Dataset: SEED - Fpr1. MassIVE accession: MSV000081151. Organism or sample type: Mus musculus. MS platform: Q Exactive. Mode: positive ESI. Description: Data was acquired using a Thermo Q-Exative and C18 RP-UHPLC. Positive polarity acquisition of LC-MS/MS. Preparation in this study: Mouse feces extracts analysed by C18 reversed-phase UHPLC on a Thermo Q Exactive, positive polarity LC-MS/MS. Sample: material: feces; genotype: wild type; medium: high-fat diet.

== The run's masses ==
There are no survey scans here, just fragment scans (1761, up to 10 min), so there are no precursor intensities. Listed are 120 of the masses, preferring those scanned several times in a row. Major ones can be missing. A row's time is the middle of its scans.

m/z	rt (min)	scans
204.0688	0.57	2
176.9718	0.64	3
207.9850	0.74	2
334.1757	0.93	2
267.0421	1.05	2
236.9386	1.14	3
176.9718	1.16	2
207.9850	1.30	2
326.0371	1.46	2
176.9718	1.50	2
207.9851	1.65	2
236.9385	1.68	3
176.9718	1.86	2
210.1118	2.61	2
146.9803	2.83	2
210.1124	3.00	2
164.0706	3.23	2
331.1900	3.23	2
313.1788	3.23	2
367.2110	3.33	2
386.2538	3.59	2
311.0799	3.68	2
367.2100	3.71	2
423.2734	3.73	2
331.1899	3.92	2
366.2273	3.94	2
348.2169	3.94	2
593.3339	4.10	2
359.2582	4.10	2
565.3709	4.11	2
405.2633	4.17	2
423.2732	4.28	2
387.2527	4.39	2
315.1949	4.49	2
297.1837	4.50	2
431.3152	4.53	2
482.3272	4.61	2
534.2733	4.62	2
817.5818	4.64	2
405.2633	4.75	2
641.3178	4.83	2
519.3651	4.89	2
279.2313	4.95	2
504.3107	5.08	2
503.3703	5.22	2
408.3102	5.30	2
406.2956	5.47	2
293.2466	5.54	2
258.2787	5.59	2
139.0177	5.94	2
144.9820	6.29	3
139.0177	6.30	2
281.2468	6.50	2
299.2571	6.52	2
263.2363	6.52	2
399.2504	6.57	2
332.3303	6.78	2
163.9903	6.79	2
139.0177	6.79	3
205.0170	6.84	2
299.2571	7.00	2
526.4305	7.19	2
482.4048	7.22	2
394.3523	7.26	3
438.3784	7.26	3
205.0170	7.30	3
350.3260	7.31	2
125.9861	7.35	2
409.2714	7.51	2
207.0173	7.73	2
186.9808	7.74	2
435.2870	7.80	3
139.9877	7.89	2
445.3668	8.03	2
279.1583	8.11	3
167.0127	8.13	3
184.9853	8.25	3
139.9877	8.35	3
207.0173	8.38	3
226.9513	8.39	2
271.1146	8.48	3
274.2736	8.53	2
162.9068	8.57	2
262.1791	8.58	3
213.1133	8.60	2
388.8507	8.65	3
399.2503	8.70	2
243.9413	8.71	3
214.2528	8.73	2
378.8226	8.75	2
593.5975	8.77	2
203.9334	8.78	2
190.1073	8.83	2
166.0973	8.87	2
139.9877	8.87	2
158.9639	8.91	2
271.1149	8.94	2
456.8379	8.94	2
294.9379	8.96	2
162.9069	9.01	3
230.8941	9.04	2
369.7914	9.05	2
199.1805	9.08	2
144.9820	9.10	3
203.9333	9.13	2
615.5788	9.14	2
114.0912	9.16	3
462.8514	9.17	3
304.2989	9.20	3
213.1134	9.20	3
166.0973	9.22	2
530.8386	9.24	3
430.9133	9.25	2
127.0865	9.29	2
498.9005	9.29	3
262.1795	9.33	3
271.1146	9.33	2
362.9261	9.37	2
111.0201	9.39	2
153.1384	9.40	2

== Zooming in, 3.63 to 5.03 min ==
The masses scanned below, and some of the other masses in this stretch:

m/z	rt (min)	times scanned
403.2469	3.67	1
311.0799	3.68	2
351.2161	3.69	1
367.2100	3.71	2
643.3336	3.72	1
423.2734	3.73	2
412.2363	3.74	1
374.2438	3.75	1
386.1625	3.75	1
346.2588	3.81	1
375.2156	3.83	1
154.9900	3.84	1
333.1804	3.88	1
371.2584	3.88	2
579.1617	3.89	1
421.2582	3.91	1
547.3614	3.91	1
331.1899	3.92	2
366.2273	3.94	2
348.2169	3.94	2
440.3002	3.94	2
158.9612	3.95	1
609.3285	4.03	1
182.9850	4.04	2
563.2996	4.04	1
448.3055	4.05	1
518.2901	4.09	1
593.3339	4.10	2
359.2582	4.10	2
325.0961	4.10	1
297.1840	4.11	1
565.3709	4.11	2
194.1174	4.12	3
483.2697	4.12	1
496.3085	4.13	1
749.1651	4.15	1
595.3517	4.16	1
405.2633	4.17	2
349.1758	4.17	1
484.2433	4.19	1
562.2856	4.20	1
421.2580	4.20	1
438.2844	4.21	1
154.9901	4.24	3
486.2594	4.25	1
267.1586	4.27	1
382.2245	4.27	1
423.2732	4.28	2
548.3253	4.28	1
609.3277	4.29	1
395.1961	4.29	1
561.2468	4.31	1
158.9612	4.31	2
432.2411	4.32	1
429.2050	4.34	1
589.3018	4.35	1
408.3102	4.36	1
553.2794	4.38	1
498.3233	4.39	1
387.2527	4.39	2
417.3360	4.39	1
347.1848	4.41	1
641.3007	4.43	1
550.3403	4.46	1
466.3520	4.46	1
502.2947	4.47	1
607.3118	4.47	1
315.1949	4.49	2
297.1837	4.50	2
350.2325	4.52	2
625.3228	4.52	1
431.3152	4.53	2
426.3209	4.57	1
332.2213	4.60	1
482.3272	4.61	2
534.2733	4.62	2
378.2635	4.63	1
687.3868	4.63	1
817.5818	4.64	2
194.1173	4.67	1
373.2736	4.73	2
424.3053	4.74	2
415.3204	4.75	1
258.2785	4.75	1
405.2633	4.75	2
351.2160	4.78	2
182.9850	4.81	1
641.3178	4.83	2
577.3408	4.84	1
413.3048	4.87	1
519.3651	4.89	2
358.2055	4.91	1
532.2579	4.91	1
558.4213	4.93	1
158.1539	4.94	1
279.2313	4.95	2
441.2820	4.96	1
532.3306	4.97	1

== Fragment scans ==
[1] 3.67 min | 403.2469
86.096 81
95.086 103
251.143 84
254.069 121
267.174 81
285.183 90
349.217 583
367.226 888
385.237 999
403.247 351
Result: Tentatively Gamabufotalin, CC12CCC(O)CC1CCC1C2C(O)CC2(C)C(c3ccc(=O)oc3)CCC12O or a related isomer (C24H34O5, [M+H]+). Likely class: Steroids and steroid derivatives.
Fragment ions:
  95.086 C7H11+
  267.174 C19H23O+
  349.217 C24H29O2+
  367.226 C24H31O3+
  385.237 C24H33O4+
  403.247 C24H35O5+ precursor
Candidates for C24H34O5 [M+H]+, with the chance of each:
  Gamabufotalin, CC12CCC(O)CC1CCC1C2C(O)CC2(C)C(c3ccc(=O)oc3)CCC12O, p=39%
  Telocinobufagin, CC12CCC(O)CC1(O)CCC1C2CCC2(C)C(c3ccc(=O)oc3)CCC12O, p=16%
  CC12CCC(O)CC1CCC1C2(O)CCC2(C)C(c3ccc(=O)oc3)CCC12O, p=6%
  Bufogenin B, CC12CCC(O)CC1CCC1C2CCC2(C)C(c3ccc(=O)oc3)C(O)CC12O, p=3%
  12alpha-hydroxybufalin, CC12CCC(O)CC1CCC1C2CC(O)C2(C)C(c3ccc(=O)oc3)CCC12O, p=3%
  other, p=33%

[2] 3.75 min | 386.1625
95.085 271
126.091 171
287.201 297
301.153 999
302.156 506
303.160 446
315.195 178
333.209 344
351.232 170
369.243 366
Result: Fragments with one fitting formula: 126.091 C7H12NO+, 95.085 C7H11+. No formula scored well. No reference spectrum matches.

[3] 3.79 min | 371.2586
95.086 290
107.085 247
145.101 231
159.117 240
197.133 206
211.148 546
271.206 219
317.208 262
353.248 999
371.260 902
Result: C24H35O3+; most likely C24H38O5 as [M+H-2H2O]+. No structure assigned. Likely class: Steroids and steroid derivatives.
Fragment ions:
  95.086 C7H11+
  107.085 C8H11+
  145.101 C11H13+
  159.117 C12H15+
  197.133 C15H17+
  211.148 C16H19+
  271.206 C19H27O+
  353.248 C24H33O2+
  371.260 C24H35O3+ precursor
Candidates for C24H38O5 [M+H-2H2O]+, with the chance of each:
  CC(CCC(=O)O)C1CCC2C3C(=CC(O)C12C)C1(C)CCC(O)CC1CC3O, p=17%
  other, p=83%

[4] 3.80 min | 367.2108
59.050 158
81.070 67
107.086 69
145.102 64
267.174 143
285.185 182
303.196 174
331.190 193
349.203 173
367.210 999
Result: Composition C20H31O6+; not identified further.
Fragment ions:
  59.050 C3H7O+
  81.070 C6H9+
  107.086 C8H11+
  145.102 C11H13+
  267.174 C19H23O+
  285.185 C19H25O2+
  303.196 C19H27O3+
  331.190 C20H27O4+
  367.210 C20H31O6+ precursor

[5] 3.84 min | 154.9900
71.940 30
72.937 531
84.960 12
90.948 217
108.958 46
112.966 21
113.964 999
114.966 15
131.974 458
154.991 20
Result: Reads as inorganic or metal-containing ion.

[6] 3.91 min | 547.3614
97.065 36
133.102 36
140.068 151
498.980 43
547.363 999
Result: Tentative composition C30H52NaO7+. A better scan would help confirm this.

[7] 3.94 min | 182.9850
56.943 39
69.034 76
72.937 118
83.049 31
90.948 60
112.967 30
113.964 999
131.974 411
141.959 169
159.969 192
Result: Reads as inorganic or metal-containing ion.

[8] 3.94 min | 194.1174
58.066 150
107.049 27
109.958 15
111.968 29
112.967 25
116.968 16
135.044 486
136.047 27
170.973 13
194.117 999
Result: [M]+ of C11H16NO2; best candidate, uncertain: (4-carboxyphenyl)methyl-trimethylazanium, C[N+](C)(C)Cc1ccc(C(=O)O)cc1.
Fragment ions:
  58.066 C3H8N+
  107.049 C7H7O+
  135.044 C8H7O2+
  194.117 C11H16NO2+ precursor
Candidates for C11H16NO2 [M]+, with the chance of each:
  (4-carboxyphenyl)methyl-trimethylazanium, C[N+](C)(C)Cc1ccc(C(=O)O)cc1, p=57%
  (3-carboxyphenyl)methyl-trimethylazanium, C[N+](C)(C)Cc1cccc(C(=O)O)c1, p=6%
  other, p=37%

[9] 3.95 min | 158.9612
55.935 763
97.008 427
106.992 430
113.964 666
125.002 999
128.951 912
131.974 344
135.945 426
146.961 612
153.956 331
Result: Reads as inorganic or metal-containing ion.

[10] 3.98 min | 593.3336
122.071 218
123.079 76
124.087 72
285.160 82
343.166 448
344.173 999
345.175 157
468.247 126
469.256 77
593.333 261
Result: [M+H]+ of C33H44N4O6; best candidate, uncertain: Urobilinogen, CCC1=C(C)C(Cc2[nH]c(Cc3[nH]c(CC4NC(=O)C(C)=C4CC)c(C)c3CCC(=O)O)c(CCC(=O)O)c2C)NC1=O. Likely class: Tetrapyrroles and derivatives.
Fragment ions:
  122.071 C6H8N3+
  124.087 C6H10N3+
  285.160 C17H21N2O2+
  343.166 C19H23N2O4+
  344.173 C19H24N2O4+•
  593.333 C33H45N4O6+ precursor
Candidates for C33H44N4O6 [M+H]+, with the chance of each:
  Urobilinogen, CCC1=C(C)C(Cc2[nH]c(Cc3[nH]c(CC4NC(=O)C(C)=C4CC)c(C)c3CCC(=O)O)c(CCC(=O)O)c2C)NC1=O, p=65%
  other, p=35%

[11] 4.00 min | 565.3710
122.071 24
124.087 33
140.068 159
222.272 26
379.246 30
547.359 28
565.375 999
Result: Fragments with one fitting formula: 124.087 C6H10N3+, 122.071 C6H8N3+. No formula scored well. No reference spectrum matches.

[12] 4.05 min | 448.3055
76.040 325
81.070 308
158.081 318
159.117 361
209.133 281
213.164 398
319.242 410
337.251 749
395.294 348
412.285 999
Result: Composition C26H42NO5+; not identified further. Likely class: Steroids and steroid derivatives.
Fragment ions:
  76.040 C2H6NO2+
  81.070 C6H9+
  158.081 C7H12NO3+
  159.117 C12H15+
  209.133 C16H17+
  213.164 C16H21+
  319.242 C24H31+
  337.251 C24H33O+
  412.285 C26H38NO3+

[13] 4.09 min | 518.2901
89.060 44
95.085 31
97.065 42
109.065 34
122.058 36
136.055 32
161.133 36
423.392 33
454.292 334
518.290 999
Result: [M+Na]+ of C27H45NO5S; best candidate, uncertain: CC(CCC(=O)NCCS(C)=O)C1CCC2C3C(=O)CC4CC(O)CCC4(C)C3CC(O)C12C. Likely class: Steroids and steroid derivatives. This ion alone may not settle the call.
Fragment ions:
  95.085 C7H11+
  97.065 C6H9O+
  109.065 C7H9O+
  122.058 C5H9NNaO+
  161.133 C12H17+
  454.292 C26H41NNaO4+
  518.290 C27H45NNaO5S+ precursor

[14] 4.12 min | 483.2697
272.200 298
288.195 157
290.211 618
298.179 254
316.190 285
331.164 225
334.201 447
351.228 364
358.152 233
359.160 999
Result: Losses from the precursor: C5H8O4 to 351.228. No formula scored well. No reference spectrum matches.

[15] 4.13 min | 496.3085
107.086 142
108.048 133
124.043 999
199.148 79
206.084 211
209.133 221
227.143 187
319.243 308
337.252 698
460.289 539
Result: Elutes with scan 13, and the two masses fit one molecule, C27H45NO5S, as [M+Na]+ there and [M+H]+ here. So this ion is probably C27H46NO5S+.
Fragment ions:
  107.086 C8H11+
  108.048 C3H10NOS+
  124.043 C3H10NO2S+
  199.148 C15H19+
  206.084 C8H16NO3S+
  209.133 C16H17+
  227.143 C16H19O+
  319.243 C24H31+
  337.252 C24H33O+
  460.289 C27H42NO3S+

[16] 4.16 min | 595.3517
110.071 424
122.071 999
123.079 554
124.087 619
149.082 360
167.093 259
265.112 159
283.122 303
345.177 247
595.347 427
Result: Fragments with one fitting formula: 167.093 C7H11N4O+, 149.082 C7H9N4+, 124.087 C6H10N3+, 122.071 C6H8N3+, 110.071 C5H8N3+. Commonly read as 110.071 (histidine immonium), though other structures fit. No formula scored well. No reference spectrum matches.

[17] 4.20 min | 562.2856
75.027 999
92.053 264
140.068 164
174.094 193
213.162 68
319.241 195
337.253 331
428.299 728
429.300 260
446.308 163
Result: C27H48NO7S2+; most likely C27H47NO7S2 as [M+H]+. No structure assigned. Likely class: Steroids and steroid derivatives.
Fragment ions:
  75.027 C3H7S+
  92.053 C3H10NS+
  174.094 C8H16NOS+
  319.241 C24H31+
  337.253 C24H33O+
Candidates for C27H47NO7S2 [M+H]+, with the chance of each:
  CSCCNC(=O)CCC(C)C1CCC2C3C(O)CC4CC(OS(=O)(=O)O)CCC4(C)C3CC(O)C12C (in silico), p=12%
  CSCCNC(=O)CCC(C)C1CCC2C3C(OS(=O)(=O)O)CC4CC(O)CCC4(C)C3CC(O)C12C (in silico), p=4%
  other, p=84%

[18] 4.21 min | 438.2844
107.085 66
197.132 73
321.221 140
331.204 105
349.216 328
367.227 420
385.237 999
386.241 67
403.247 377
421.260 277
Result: C24H40NO6+; most likely C24H36O6 as [M+NH4]+. No structure assigned. Likely class: Steroids and steroid derivatives.
Fragment ions:
  107.085 C8H11+
  197.132 C15H17+
  321.221 C23H29O+
  349.216 C24H29O2+
  367.227 C24H31O3+
  385.237 C24H33O4+
  403.247 C24H35O5+
  421.260 C24H37O6+

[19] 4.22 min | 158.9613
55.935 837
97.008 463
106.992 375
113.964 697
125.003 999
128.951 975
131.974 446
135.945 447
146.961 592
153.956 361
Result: Reads as inorganic or metal-containing ion.

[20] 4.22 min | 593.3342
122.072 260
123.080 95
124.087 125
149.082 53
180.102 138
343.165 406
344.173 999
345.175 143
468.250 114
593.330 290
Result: [M+H]+ of C33H44N4O6; best candidate, uncertain: Urobilinogen, CCC1=C(C)C(Cc2[nH]c(Cc3[nH]c(CC4NC(=O)C(C)=C4CC)c(C)c3CCC(=O)O)c(CCC(=O)O)c2C)NC1=O. Likely class: Tetrapyrroles and derivatives.
Fragment ions:
  122.072 C6H8N3+
  123.080 C8H11O+
  124.087 C6H10N3+
  149.082 C7H9N4+
  180.102 C10H14NO2+
  343.165 C19H23N2O4+
  344.173 C19H24N2O4+•
  468.250 C26H34N3O5+
  593.330 C33H45N4O6+ precursor
Candidates for C33H44N4O6 [M+H]+, with the chance of each:
  Urobilinogen, CCC1=C(C)C(Cc2[nH]c(Cc3[nH]c(CC4NC(=O)C(C)=C4CC)c(C)c3CCC(=O)O)c(CCC(=O)O)c2C)NC1=O, p=65%
  other, p=35%

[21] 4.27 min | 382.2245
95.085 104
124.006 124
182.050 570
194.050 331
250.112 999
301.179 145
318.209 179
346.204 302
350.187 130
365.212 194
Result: Losses from the precursor: 2 H2O to 346.204, CH2O2 + H2O to 318.209. Fragments with one fitting formula: 95.085 C7H11+. No formula scored well. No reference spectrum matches.

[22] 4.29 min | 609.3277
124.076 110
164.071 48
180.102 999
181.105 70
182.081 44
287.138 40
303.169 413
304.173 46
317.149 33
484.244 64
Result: C33H45N4O7+; most likely C33H44N4O7 as [M+H]+. No structure assigned. Likely class: Tetrapyrroles and derivatives.
Fragment ions:
  124.076 C7H10NO+
  164.071 C9H10NO2+
  180.102 C10H14NO2+
  182.081 C9H12NO3+
  303.169 C17H23N2O3+
  484.244 C26H34N3O6+

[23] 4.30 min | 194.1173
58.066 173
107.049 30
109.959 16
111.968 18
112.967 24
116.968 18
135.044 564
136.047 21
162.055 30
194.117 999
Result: [M]+ of C11H16NO2; best candidate, uncertain: (4-carboxyphenyl)methyl-trimethylazanium, C[N+](C)(C)Cc1ccc(C(=O)O)cc1.
Fragment ions:
  58.066 C3H8N+
  107.049 C7H7O+
  135.044 C8H7O2+
  194.117 C11H16NO2+ precursor
Candidates for C11H16NO2 [M]+, with the chance of each:
  (4-carboxyphenyl)methyl-trimethylazanium, C[N+](C)(C)Cc1ccc(C(=O)O)cc1, p=57%
  (3-carboxyphenyl)methyl-trimethylazanium, C[N+](C)(C)Cc1cccc(C(=O)O)c1, p=6%
  other, p=37%

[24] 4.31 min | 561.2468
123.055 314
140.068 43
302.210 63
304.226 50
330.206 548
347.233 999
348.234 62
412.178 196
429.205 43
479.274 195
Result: Fragments with one fitting formula: 123.055 C6H7N2O+. Formula candidates: C25H41N2O10S+ 0.32. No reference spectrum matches.

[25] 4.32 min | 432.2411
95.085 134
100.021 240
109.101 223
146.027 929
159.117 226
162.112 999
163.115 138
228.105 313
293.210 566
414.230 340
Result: Tentative composition C21H38NO6S+.
Fragment ions:
  95.085 C7H11+
  100.021 C4H6NS+
  109.101 C8H13+
  146.027 C5H8NO2S+
  159.117 C12H15+
  162.112 C7H16NO3+
  228.105 C11H18NO2S+
  293.210 C18H29O3+
  414.230 C21H36NO5S+

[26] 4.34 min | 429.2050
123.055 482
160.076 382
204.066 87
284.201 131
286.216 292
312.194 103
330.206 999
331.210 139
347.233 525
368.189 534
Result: Formula candidates: C20H33N2O6S+ 0.80. Assuming C20H33N2O6S+: fragment formulas: 368.189 C19H30NO4S+, 347.233 C20H31N2O3+, 330.206 C20H28NO3+, 286.216 C19H28NO+, 284.201 C19H26NO+, 204.066 C11H10NO3+, 160.076 C10H10NO+, 123.055 C6H7N2O+. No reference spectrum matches.

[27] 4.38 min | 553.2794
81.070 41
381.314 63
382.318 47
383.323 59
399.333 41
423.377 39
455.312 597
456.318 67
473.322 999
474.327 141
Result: C27H46NaO8S+; most likely C27H46O8S as [M+Na]+. No structure assigned. Likely class: Steroids and steroid derivatives.
Fragment ions:
  81.070 C6H9+
  381.314 C25H42NaO+
  455.312 C27H44NaO4+
  473.322 C27H46NaO5+

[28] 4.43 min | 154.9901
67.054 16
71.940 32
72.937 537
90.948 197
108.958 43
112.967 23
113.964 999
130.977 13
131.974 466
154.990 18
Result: Reads as inorganic or metal-containing ion.

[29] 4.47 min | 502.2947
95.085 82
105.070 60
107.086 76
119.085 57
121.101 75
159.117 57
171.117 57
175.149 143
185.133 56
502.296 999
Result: Tentative composition C32H40NO4+.
Fragment ions:
  95.085 C7H11+
  105.070 C8H9+
  107.086 C8H11+
  119.085 C9H11+
  121.101 C9H13+
  159.117 C12H15+
  171.117 C13H15+
  175.149 C13H19+
  185.133 C14H17+
  502.296 C32H40NO4+ precursor

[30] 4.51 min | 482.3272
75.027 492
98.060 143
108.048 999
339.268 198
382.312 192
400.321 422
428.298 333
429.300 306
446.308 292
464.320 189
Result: C27H48NO4S+; most likely C27H47NO4S as [M+H]+. No structure assigned. Likely class: Steroids and steroid derivatives.
Fragment ions:
  75.027 C3H7S+
  98.060 C5H8NO+
  108.048 C3H10NOS+
  339.268 C24H35O+
  382.312 C26H40NO+
  400.321 C26H42NO2+
  428.298 C27H42NOS+
  446.308 C27H44NO2S+
  464.320 C27H46NO3S+
Candidates for C27H47NO4S [M+H]+, with the chance of each:
  CC(CCC(=O)NCCS(C)=O)C1CCC2C3C(O)CC4CC(O)CCC4(C)C3CCC12C, p=10%
  CC(CCC(=O)NCCS(C)=O)C1CCC2C3CCC4CC(O)CCC4(C)C3CC(O)C12C, p=8%
  CSCCNC(=O)CCC(C)C1CCC2C3C(O)CC4CC(O)CCC4(C)C3CC(O)C12C, p=5%
  CSCCNC(=O)CCC(C)C1CCC2C3C(O)C(O)C4CC(O)CCC4(C)C3CCC12C, p=3%
  CC(CCC(=O)NCCS(C)=O)C1CCC2C3CC(O)C4CC(O)CCC4(C)C3CCC12C (in silico), p=3%
  other, p=71%

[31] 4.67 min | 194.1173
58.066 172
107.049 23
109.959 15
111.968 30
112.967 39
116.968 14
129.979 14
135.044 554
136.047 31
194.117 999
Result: [M]+ of C11H16NO2; best candidate, uncertain: (4-carboxyphenyl)methyl-trimethylazanium, C[N+](C)(C)Cc1ccc(C(=O)O)cc1.
Fragment ions:
  58.066 C3H8N+
  107.049 C7H7O+
  135.044 C8H7O2+
  194.117 C11H16NO2+ precursor
Candidates for C11H16NO2 [M]+, with the chance of each:
  (4-carboxyphenyl)methyl-trimethylazanium, C[N+](C)(C)Cc1ccc(C(=O)O)cc1, p=57%
  (3-carboxyphenyl)methyl-trimethylazanium, C[N+](C)(C)Cc1cccc(C(=O)O)c1, p=6%
  other, p=37%

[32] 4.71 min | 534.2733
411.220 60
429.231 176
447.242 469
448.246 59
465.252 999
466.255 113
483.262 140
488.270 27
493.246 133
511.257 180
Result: Formula candidates: C25H44NO9S+ 0.43. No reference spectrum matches.

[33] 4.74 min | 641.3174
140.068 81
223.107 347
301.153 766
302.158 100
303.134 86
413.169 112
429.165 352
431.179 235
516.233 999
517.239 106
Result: Tentative composition C33H45N4O9+. This ion alone may not settle the call.
Fragment ions:
  223.107 C11H15N2O3+
  303.134 C16H19N2O4+
  413.169 C19H27NO9+•
  429.165 C22H25N2O7+
  516.233 C26H34N3O8+

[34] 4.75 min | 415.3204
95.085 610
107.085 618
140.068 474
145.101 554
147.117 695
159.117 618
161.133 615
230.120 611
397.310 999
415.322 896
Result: [M+H-2H2O]+ of C27H46O5; probably trihydroxycholestanoic acid, CC(CCCC(C)C1CCC2C3C(O)CC4CC(O)CCC4(C)C3CC(O)C12C)C(=O)O or a near isomer. Likely class: Steroids and steroid derivatives.
Fragment ions:
  95.085 C7H11+
  107.085 C8H11+
  145.101 C11H13+
  147.117 C11H15+
  159.117 C12H15+
  161.133 C12H17+
  397.310 C27H41O2+
  415.322 C27H43O3+ precursor
Candidates for C27H46O5 [M+H-2H2O]+, with the chance of each:
  trihydroxycholestanoic acid, CC(CCCC(C)C1CCC2C3C(O)CC4CC(O)CCC4(C)C3CC(O)C12C)C(=O)O, p=19%
  CC(CCCC(C)C1CC(O)C2C3C(O)CC4CC(O)CCC4(C)C3CCC12C)C(=O)O, p=6%
  CCC1C(O)C2C(CC(O)C3(C)C(C(C)CC(C)C(=O)O)CCC23)C2(C)CCC(O)CC12, p=4%
  other, p=71%

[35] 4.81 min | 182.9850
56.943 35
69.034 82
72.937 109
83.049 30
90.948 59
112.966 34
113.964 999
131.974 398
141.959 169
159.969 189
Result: Reads as inorganic or metal-containing ion.

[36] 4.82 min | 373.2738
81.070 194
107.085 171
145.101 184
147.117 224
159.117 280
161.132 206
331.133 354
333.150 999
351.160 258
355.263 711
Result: Composition C24H37O3+; not identified further. Likely class: Steroids and steroid derivatives.
Fragment ions:
  81.070 C6H9+
  107.085 C8H11+
  145.101 C11H13+
  147.117 C11H15+
  159.117 C12H15+
  161.132 C12H17+
  355.263 C24H35O2+

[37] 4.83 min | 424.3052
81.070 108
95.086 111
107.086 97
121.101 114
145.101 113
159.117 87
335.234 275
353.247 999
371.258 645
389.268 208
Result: [M+NH4]+ of C24H38O5; probably CC(CCC(=O)O)C1CCC2C3C(=O)C(O)C4CC(O)CCC4(C)C3CCC12C or a near isomer. Likely class: Steroids and steroid derivatives.
Fragment ions:
  81.070 C6H9+
  95.086 C7H11+
  107.086 C8H11+
  121.101 C9H13+
  145.101 C11H13+
  159.117 C12H15+
  353.247 C24H33O2+
  371.258 C24H35O3+
  389.268 C24H37O4+
Candidates for C24H38O5 [M+NH4]+, with the chance of each:
  CC(CCC(=O)O)C1CCC2C3C(=O)C(O)C4CC(O)CCC4(C)C3CCC12C, p=14%
  other, p=86%

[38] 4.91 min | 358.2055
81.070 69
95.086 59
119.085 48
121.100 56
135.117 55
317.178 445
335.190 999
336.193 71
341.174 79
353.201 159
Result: Fragments with one fitting formula: 135.117 C10H15+, 95.086 C7H11+, 81.070 C6H9+. No formula scored well. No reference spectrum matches.

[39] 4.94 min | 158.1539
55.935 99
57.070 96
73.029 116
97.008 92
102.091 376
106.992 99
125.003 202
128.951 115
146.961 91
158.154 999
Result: C9H20NO+; most likely C9H19NO as [M+H]+. No structure assigned.

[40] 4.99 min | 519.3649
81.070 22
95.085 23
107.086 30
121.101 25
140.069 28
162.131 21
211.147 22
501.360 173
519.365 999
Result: C29H52NaO6+; most likely C29H52O6 as [M+Na]+. No structure assigned.

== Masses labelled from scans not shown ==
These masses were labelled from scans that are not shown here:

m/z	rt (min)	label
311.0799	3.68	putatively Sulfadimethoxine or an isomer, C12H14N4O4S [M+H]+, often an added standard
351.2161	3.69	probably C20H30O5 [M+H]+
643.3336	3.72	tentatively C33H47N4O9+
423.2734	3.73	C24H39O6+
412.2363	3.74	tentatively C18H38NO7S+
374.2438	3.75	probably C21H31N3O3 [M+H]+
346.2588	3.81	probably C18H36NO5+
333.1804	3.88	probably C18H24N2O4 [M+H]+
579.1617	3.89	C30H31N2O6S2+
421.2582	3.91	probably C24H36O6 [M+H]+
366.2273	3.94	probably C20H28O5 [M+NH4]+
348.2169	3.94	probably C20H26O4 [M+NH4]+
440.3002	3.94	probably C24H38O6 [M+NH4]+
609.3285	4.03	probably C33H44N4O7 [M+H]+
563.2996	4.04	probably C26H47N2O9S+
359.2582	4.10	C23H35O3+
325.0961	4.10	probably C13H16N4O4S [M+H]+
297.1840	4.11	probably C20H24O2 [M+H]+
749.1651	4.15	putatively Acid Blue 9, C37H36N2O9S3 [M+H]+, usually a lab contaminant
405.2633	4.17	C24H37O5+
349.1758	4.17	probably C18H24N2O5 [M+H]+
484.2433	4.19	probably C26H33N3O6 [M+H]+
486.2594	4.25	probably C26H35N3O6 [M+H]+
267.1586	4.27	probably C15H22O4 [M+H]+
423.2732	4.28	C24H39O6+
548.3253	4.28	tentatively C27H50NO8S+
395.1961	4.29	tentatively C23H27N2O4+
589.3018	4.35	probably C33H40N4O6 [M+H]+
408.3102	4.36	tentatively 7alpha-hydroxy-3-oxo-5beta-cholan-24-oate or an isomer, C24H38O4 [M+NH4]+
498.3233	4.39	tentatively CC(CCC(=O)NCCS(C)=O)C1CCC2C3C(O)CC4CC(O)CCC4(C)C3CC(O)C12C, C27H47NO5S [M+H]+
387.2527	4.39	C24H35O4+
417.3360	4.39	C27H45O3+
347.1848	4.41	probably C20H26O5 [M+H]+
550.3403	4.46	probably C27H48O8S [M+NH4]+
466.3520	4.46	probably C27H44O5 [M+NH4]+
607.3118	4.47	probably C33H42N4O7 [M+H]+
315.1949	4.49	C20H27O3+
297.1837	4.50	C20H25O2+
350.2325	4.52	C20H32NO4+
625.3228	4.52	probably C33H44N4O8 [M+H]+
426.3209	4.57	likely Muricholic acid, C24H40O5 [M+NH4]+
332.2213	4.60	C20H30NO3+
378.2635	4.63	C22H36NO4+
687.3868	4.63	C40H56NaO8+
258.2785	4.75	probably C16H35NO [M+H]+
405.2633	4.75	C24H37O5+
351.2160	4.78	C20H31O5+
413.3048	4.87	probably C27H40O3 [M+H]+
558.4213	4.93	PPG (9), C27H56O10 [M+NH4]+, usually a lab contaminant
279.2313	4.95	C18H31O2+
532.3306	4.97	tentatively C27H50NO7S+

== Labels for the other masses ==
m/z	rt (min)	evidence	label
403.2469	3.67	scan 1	tentatively Gamabufotalin or an isomer, C24H34O5 [M+H]+
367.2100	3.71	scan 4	C20H31O6+
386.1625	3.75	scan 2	not assigned
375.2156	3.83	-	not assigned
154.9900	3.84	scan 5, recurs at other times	probably an inorganic or metal-containing ion (perhaps background, or a peak's tail)
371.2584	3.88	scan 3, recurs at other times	probably C24H38O5 [M+H-2H2O]+ (perhaps background, or a peak's tail)
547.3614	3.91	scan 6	tentatively C30H52NaO7+
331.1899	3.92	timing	probably [M+H-H2O]+ of the molecule that gives 366.2273 (C20H28O5)
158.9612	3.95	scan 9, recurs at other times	probably an inorganic or metal-containing ion (perhaps background, or a peak's tail)
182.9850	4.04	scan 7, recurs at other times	probably an inorganic or metal-containing ion (perhaps background, or a peak's tail)
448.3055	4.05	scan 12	C26H42NO5+
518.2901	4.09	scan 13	tentatively CC(CCC(=O)NCCS(C)=O)C1CCC2C3C(=O)CC4CC(O)CCC4(C)C3CC(O)C12C, C27H45NO5S [M+Na]+
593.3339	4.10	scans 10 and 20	tentatively Urobilinogen, C33H44N4O6 [M+H]+
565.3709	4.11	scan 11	not assigned
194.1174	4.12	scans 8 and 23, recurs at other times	tentatively (4-carboxyphenyl)methyl-trimethylazanium, C11H16NO2 [M]+, usually a lab contaminant (perhaps background, or a peak's tail)
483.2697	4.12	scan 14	not assigned
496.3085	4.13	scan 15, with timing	probably [M+H]+ of the molecule that gives 518.2901 (C27H45NO5S)
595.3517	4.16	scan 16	not assigned
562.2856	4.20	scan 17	probably C27H47NO7S2 [M+H]+
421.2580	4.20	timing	probably [M+H]+ of the molecule that gives 438.2844 (C24H36O6)
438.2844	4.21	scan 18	probably C24H36O6 [M+NH4]+
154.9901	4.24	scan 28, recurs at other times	probably an inorganic or metal-containing ion (perhaps background, or a peak's tail)
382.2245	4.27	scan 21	not assigned
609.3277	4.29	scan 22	probably C33H44N4O7 [M+H]+
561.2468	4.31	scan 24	not assigned
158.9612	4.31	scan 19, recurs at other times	probably an inorganic or metal-containing ion (perhaps background, or a peak's tail)
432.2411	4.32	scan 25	tentatively C21H38NO6S+
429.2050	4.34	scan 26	not assigned
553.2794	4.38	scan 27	probably C27H46O8S [M+Na]+
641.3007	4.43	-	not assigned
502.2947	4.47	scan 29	tentatively C32H40NO4+
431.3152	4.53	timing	probably [M+H-H2O]+ of the molecule that gives 466.3520 (C27H44O5)
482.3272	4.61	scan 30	probably C27H47NO4S [M+H]+
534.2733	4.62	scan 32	not assigned
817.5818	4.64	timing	probably [2M+H]+ of the molecule that gives 426.3209 (likely Muricholic acid)
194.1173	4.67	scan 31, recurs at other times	tentatively (4-carboxyphenyl)methyl-trimethylazanium, C11H16NO2 [M]+, usually a lab contaminant (perhaps background, or a peak's tail)
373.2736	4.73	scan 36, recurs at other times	C24H37O3+ (perhaps background, or a peak's tail)
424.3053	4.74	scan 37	likely CC(CCC(=O)O)C1CCC2C3C(=O)C(O)C4CC(O)CCC4(C)C3CCC12C or an isomer, C24H38O5 [M+NH4]+
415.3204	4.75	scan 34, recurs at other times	likely trihydroxycholestanoic acid or an isomer, C27H46O5 [M+H-2H2O]+ (perhaps background, or a peak's tail)
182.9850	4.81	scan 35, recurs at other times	probably an inorganic or metal-containing ion (perhaps background, or a peak's tail)
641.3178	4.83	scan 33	tentatively C33H45N4O9+
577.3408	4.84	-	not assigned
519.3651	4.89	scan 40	probably C29H52O6 [M+Na]+
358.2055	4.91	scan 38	not assigned
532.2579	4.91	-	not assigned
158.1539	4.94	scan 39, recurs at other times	probably C9H19NO [M+H]+ (perhaps background, or a peak's tail)
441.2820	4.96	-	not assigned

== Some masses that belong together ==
- At 3.94 min, 2 masses probably come from one molecule, C20H28O5: 366.2273 [M+NH4]+ and 331.1899 [M+H-H2O]+.
- At 4.09 min, 2 masses probably come from one molecule, tentatively CC(CCC(=O)NCCS(C)=O)C1CCC2C3C(=O)CC4CC(O)CCC4(C)C3CC(O)C12C (C27H45NO5S): 518.2901 [M+Na]+ and 496.3085 [M+H]+.
- At 4.21 min, 2 masses probably come from one molecule, C24H36O6: 438.2844 [M+NH4]+ and 421.2580 [M+H]+.
- At 4.46 min, 2 masses probably come from one molecule, C27H44O5: 466.3520 [M+NH4]+ and 431.3152 [M+H-H2O]+.
- At 4.57 min, 2 masses probably come from one molecule, likely Muricholic acid (C24H40O5): 426.3209 [M+NH4]+ and 817.5818 [2M+H]+.